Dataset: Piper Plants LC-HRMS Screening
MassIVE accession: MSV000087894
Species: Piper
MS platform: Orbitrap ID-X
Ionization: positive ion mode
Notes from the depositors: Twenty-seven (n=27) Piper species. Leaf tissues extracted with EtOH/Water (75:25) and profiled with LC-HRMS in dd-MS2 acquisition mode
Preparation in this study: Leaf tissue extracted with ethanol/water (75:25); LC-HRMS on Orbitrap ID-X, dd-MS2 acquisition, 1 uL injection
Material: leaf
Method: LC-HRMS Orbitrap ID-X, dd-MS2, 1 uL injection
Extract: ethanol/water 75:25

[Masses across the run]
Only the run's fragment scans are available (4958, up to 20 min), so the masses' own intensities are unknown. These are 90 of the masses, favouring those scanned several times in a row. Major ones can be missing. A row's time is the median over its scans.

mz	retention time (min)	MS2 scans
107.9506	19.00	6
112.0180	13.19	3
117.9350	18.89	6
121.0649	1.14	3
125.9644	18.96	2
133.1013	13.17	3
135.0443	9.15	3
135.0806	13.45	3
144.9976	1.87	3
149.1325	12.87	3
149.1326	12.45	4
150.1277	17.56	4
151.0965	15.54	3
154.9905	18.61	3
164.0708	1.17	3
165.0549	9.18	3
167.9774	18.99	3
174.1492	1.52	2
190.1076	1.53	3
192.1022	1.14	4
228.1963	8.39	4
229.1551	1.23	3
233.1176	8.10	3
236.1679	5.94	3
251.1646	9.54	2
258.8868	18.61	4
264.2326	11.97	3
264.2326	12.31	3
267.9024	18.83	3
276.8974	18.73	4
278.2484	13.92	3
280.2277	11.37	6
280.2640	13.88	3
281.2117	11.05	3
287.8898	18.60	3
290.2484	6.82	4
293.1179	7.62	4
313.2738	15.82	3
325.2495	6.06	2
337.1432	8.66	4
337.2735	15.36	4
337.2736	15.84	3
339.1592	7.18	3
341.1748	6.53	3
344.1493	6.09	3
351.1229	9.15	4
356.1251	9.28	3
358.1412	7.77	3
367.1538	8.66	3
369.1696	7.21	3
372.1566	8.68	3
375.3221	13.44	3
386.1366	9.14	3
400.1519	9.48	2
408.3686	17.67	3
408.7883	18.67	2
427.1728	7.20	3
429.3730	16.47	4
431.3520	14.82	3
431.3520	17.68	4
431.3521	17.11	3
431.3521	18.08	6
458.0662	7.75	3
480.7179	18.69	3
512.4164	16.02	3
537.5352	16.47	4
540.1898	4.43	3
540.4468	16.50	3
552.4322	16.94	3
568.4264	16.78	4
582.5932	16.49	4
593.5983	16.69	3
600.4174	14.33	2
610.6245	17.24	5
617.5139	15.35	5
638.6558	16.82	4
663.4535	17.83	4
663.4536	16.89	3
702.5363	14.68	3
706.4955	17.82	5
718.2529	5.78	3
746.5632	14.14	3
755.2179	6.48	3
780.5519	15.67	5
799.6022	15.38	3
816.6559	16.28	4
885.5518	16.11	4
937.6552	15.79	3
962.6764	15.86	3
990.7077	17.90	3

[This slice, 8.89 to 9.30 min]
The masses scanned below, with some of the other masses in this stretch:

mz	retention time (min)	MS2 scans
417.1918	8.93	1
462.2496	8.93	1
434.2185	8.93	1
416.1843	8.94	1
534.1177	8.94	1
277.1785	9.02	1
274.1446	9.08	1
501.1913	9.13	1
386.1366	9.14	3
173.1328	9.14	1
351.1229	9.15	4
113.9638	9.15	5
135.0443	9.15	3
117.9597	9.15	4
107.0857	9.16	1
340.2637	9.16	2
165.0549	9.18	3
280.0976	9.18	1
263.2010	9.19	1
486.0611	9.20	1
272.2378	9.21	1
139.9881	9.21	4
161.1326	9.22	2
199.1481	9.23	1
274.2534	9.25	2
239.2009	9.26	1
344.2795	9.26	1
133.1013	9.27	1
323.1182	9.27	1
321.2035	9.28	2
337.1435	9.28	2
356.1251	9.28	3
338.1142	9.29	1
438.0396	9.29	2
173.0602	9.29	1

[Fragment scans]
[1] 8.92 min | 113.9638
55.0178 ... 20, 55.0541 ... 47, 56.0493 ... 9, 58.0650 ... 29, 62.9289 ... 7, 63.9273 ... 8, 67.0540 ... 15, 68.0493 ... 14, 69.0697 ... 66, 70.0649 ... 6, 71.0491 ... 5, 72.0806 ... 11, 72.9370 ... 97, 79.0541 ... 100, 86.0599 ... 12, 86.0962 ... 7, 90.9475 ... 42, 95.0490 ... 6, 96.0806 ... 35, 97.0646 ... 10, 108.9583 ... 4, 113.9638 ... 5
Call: No confident match or formula.

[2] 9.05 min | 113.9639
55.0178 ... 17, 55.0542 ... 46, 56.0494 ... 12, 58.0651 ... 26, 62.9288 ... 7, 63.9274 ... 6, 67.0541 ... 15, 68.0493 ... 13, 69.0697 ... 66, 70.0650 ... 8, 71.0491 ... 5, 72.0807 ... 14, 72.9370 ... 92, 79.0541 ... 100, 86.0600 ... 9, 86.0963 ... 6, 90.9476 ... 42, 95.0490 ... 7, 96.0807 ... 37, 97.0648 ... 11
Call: No confident match or formula.

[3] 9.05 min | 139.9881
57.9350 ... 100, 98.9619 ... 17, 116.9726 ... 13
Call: Reads as inorganic or metal-containing ion. (p = 0.80)

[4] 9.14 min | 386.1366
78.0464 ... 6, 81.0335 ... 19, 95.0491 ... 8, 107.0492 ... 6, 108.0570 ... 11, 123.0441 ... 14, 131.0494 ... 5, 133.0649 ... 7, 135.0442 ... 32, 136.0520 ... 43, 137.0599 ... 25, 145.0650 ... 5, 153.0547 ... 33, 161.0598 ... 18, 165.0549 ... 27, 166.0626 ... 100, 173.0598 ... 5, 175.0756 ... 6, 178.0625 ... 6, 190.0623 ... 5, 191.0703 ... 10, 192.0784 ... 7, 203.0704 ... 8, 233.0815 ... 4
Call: Small ions: 153.0547 C8H9O3+, 137.0599 C8H9O2+, 123.0441 C7H7O2+, 107.0492 C7H7O+, 95.0491 C6H7O+, 81.0335 C5H5O+. Formula candidates: C17H25NO7P+ 0.13.

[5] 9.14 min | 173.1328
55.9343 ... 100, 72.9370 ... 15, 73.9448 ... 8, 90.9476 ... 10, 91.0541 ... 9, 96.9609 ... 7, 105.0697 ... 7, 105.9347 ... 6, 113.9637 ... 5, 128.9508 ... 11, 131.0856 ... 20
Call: Reads as inorganic or metal-containing ion. (p = 0.80)

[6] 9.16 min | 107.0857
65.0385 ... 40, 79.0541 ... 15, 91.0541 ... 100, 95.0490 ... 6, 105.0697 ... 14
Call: The ion is C8H11+. (p = 1.00).
Assigned peaks: 91.0541 = C7H7+ loss of CH4; 79.0541 = C6H7+ loss of C2H4; 65.0385 = C5H5+ loss of C3H6

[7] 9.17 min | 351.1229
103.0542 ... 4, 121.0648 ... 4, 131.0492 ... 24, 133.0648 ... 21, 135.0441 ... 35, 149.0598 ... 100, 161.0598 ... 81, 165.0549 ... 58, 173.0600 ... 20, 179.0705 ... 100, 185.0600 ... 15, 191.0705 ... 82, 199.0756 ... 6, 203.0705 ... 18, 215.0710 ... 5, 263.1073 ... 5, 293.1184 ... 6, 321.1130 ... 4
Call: The ion is C21H19O5+. (p = 0.98).
Assigned peaks: 321.1130 = C20H17O4+ loss of CH2O; 263.1073 = C18H15O2+ loss of C3H4O3; 215.0710 = C13H11O3+ loss of C8H8O2; 203.0705 = C12H11O3+ loss of C9H8O2; 199.0756 = C13H11O2+ loss of C8H8O3; 191.0705 = C11H11O3+ loss of C10H8O2; 185.0600 = C12H9O2+ loss of C9H10O3; 179.0705 = C10H11O3+ loss of C11H8O2; 173.0600 = C11H9O2+ loss of C10H10O3; 165.0549 = C9H9O3+ loss of C12H10O2; 161.0598 = C10H9O2+ loss of C11H10O3; 149.0598 = C9H9O2+; 135.0441 = C8H7O2+; 133.0648 = C9H9O+; 131.0492 = C9H7O+; 121.0648 = C8H9O+; 103.0542 = C8H7+

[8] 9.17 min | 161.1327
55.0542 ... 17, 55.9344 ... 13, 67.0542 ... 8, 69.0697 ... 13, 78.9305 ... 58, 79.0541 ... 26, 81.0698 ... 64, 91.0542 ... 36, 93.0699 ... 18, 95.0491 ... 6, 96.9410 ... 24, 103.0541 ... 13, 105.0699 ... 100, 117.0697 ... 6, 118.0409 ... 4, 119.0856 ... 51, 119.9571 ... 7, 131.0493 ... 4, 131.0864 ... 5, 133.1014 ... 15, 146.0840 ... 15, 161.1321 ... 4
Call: The ion is C12H17+. (p = 1.00).
Assigned peaks: 161.1321 = precursor; 133.1014 = C10H13+ loss of C2H4; 131.0864 = C10H11+ loss of C2H6; 119.0856 = C9H11+ loss of C3H6; 117.0697 = C9H9+ loss of C3H8; 105.0699 = C8H9+ loss of C4H8; 103.0541 = C8H7+ loss of C4H10; 93.0699 = C7H9+ loss of C5H8; 91.0542 = C7H7+ loss of C5H10; 81.0698 = C6H9+ loss of C6H8; 79.0541 = C6H7+ loss of C6H10; 69.0697 = C5H9+ loss of C7H8; 67.0542 = C5H7+ loss of C7H10; 55.0542 = C4H7+ loss of C8H10

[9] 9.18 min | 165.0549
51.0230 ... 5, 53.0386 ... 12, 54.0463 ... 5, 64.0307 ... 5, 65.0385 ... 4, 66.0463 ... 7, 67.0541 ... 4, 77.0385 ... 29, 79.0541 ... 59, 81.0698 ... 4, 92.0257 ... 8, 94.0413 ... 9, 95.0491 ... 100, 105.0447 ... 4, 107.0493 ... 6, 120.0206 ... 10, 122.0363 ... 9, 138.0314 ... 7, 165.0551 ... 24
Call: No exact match. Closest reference: 4-Methylphthalic anhydride, Cc1ccc2c(c1)C(=O)OC2=O ([M+H]+ 163.0390), shifted by +2.0157 (+H2). Likely C9H8O3, observed as [M+H]+. The link is tentative.
Assigned peaks: 165.0551 = precursor; 107.0493 = C7H7O+ loss of C2H2O2; 95.0491 = C6H7O+ loss of C3H2O2; 81.0698 = C6H9+ loss of C3O3; 79.0541 = C6H7+ loss of C3H2O3; 77.0385 = C6H5+ loss of C3H4O3; 67.0541 = C5H7+ loss of C4H2O3; 65.0385 = C5H5+ loss of C4H4O3; 53.0386 = C4H5+ loss of C5H4O3; 51.0230 = C4H3+ loss of C5H6O3

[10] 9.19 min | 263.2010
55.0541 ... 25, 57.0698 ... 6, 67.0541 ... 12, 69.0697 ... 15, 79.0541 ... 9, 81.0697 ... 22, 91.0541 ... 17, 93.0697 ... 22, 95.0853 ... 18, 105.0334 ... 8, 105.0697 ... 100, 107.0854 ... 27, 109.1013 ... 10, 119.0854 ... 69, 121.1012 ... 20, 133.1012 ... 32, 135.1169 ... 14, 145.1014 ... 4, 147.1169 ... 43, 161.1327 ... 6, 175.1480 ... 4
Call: The ion is C17H27O2+. (p = 1.00). Likely class: Prenol lipids.
Assigned peaks: 175.1480 = C13H19+ loss of C4H8O2; 161.1327 = C12H17+ loss of C5H10O2; 147.1169 = C11H15+ loss of C6H12O2; 145.1014 = C11H13+ loss of C6H14O2; 135.1169 = C10H15+ loss of C7H12O2; 133.1012 = C10H13+ loss of C7H14O2; 121.1012 = C9H13+ loss of C8H14O2; 119.0854 = C9H11+ loss of C8H16O2; 109.1013 = C8H13+ loss of C9H14O2; 107.0854 = C8H11+ loss of C9H16O2; 105.0697 = C8H9+ loss of C9H18O2; 105.0334 = C7H5O+ loss of C10H22O; 95.0853 = C7H11+ loss of C10H16O2; 93.0697 = C7H9+ loss of C10H18O2; 91.0541 = C7H7+ loss of C10H20O2; 81.0697 = C6H9+ loss of C11H18O2; 79.0541 = C6H7+ loss of C11H20O2; 69.0697 = C5H9+ loss of C12H18O2; 67.0541 = C5H7+ loss of C12H20O2; 57.0698 = C4H9+; 55.0541 = C4H7+

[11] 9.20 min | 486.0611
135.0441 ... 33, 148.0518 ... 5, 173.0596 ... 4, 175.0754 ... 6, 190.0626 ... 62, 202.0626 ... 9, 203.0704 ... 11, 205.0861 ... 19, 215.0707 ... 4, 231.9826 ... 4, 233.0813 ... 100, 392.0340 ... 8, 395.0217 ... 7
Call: Formula candidates: C21H16N3O9S+ 0.25.

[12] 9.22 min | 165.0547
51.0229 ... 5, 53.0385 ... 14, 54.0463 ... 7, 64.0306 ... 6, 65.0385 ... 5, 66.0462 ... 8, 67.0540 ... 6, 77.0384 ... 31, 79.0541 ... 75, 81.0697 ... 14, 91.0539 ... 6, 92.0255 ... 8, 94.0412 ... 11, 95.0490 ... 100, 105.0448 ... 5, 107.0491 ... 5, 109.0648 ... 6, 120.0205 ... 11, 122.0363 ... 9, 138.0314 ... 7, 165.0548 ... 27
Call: The ion is C9H9O3+. (p = 1.00).
Assigned peaks: 165.0548 = precursor; 120.0205 = C7H4O2+•; 109.0648 = C7H9O+ loss of C2O2; 107.0491 = C7H7O+ loss of C2H2O2; 95.0490 = C6H7O+ loss of C3H2O2; 94.0412 = C6H6O+•; 91.0539 = C7H7+ loss of C2H2O3; 81.0697 = C6H9+ loss of C3O3; 79.0541 = C6H7+ loss of C3H2O3; 77.0384 = C6H5+ loss of C3H4O3; 67.0540 = C5H7+ loss of C4H2O3; 65.0385 = C5H5+ loss of C4H4O3; 53.0385 = C4H5+ loss of C5H4O3; 51.0229 = C4H3+ loss of C5H6O3

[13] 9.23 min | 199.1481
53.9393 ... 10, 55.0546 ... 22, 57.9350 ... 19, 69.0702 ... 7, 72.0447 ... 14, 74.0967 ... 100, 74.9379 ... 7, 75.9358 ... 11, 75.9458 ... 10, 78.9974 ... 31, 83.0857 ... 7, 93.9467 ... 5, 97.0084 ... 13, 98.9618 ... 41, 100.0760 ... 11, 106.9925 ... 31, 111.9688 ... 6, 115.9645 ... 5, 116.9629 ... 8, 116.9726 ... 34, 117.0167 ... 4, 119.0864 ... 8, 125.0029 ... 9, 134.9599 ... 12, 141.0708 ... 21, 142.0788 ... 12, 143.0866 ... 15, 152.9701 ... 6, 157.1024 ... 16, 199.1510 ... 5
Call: Best ion formula, uncertain: C15H19+. The call may need more than this one scan. Much of the strong signal is not assigned to this ion.

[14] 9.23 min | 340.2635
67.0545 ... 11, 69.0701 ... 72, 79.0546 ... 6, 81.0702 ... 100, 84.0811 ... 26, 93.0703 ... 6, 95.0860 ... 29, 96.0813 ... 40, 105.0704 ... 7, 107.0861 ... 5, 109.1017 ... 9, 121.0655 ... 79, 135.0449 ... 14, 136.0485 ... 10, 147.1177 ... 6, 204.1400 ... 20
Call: C23H34NO+; most likely C23H33NO as [M+H]+. No structure assigned. (p = 0.95). Likely class: Prenol lipids.
Ranked candidates for C23H33NO [M+H]+: CC(C)=CCCC(C)=CCCC(C)=CC=NCCc1ccc(O)cc1 (in silico) 14%; something else 86%
Assigned peaks: 147.1177 = C11H15+ loss of C12H19NO; 121.0655 = C8H9O+; 109.1017 = C8H13+; 107.0861 = C8H11+; 105.0704 = C8H9+; 96.0813 = C6H10N+; 95.0860 = C7H11+; 93.0703 = C7H9+; 84.0811 = C5H10N+; 81.0702 = C6H9+; 79.0546 = C6H7+; 69.0701 = C5H9+; 67.0545 = C5H7+

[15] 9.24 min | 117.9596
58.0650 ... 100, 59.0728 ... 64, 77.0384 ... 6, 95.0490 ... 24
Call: No confident match or formula.

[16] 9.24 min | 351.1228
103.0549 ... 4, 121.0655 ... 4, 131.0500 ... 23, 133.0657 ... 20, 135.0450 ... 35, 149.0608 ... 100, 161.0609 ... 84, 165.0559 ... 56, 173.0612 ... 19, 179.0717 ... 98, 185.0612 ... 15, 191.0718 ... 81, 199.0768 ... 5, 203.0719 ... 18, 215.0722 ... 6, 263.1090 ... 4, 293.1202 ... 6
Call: Best ion formula, uncertain: C21H19O5+. This ion alone may not settle the call.

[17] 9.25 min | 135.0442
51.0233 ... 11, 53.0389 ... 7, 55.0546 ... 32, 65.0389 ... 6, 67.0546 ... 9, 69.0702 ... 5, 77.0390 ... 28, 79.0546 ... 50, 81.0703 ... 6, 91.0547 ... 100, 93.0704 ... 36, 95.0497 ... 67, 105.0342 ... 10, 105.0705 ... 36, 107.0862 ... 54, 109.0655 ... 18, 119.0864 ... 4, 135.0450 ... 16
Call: The ion is C8H7O2+. (p = 1.00).
Assigned peaks: 135.0450 = precursor; 105.0342 = C7H5O+ loss of CH2O; 91.0547 = C7H7+ loss of CO2; 79.0546 = C6H7+ loss of C2O2; 77.0390 = C6H5+ loss of C2H2O2; 65.0389 = C5H5+ loss of C3H2O2; 53.0389 = C4H5+ loss of C4H2O2; 51.0233 = C4H3+ loss of C4H4O2

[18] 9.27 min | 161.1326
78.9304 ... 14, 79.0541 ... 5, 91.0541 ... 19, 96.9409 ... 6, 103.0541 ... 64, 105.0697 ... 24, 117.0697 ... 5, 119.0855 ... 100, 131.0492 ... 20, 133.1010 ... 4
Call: The ion is C12H17+. (p = 0.96).
Assigned peaks: 133.1010 = C10H13+ loss of C2H4; 119.0855 = C9H11+ loss of C3H6; 117.0697 = C9H9+ loss of C3H8; 105.0697 = C8H9+ loss of C4H8; 103.0541 = C8H7+ loss of C4H10; 91.0541 = C7H7+ loss of C5H10; 79.0541 = C6H7+ loss of C6H10

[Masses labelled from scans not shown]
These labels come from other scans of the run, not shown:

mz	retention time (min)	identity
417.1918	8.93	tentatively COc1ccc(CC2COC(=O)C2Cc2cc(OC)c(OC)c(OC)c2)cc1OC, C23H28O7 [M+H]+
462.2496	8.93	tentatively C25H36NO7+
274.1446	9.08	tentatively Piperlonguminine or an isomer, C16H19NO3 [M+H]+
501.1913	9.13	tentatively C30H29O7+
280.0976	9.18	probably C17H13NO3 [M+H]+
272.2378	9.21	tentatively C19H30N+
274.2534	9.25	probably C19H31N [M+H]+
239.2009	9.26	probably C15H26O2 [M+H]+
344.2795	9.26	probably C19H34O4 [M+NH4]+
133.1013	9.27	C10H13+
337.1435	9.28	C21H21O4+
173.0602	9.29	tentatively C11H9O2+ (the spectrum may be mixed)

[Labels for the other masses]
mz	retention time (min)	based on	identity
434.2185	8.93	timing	probably [M+NH4]+ of the molecule that gives 417.1918 (C23H28O7)
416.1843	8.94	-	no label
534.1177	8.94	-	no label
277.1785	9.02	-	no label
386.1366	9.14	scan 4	no label
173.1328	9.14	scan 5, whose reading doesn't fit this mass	no label
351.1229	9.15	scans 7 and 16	C21H19O5+
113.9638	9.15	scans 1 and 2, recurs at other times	no label (perhaps background, or a peak's tail)
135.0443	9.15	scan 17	C8H7O2+
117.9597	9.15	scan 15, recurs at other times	no label (perhaps background, or a peak's tail)
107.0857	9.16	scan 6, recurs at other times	C8H11+ (perhaps background, or a peak's tail)
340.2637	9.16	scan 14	probably C23H33NO [M+H]+
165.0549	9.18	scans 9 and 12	probably C9H8O3 [M+H]+
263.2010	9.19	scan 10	C17H27O2+
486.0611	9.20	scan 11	no label
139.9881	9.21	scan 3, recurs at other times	probably an inorganic or metal-containing ion (perhaps background, or a peak's tail)
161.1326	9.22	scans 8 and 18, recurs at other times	C12H17+ (perhaps background, or a peak's tail)
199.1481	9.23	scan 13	tentatively C15H19+ (the spectrum may be mixed)
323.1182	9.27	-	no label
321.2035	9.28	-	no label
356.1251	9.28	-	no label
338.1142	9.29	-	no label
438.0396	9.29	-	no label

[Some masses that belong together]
- At 8.93 min, 2 masses probably come from one molecule, tentatively COc1ccc(CC2COC(=O)C2Cc2cc(OC)c(OC)c(OC)c2)cc1OC (C23H28O7): 417.1918 [M+H]+ and 434.2185 [M+NH4]+.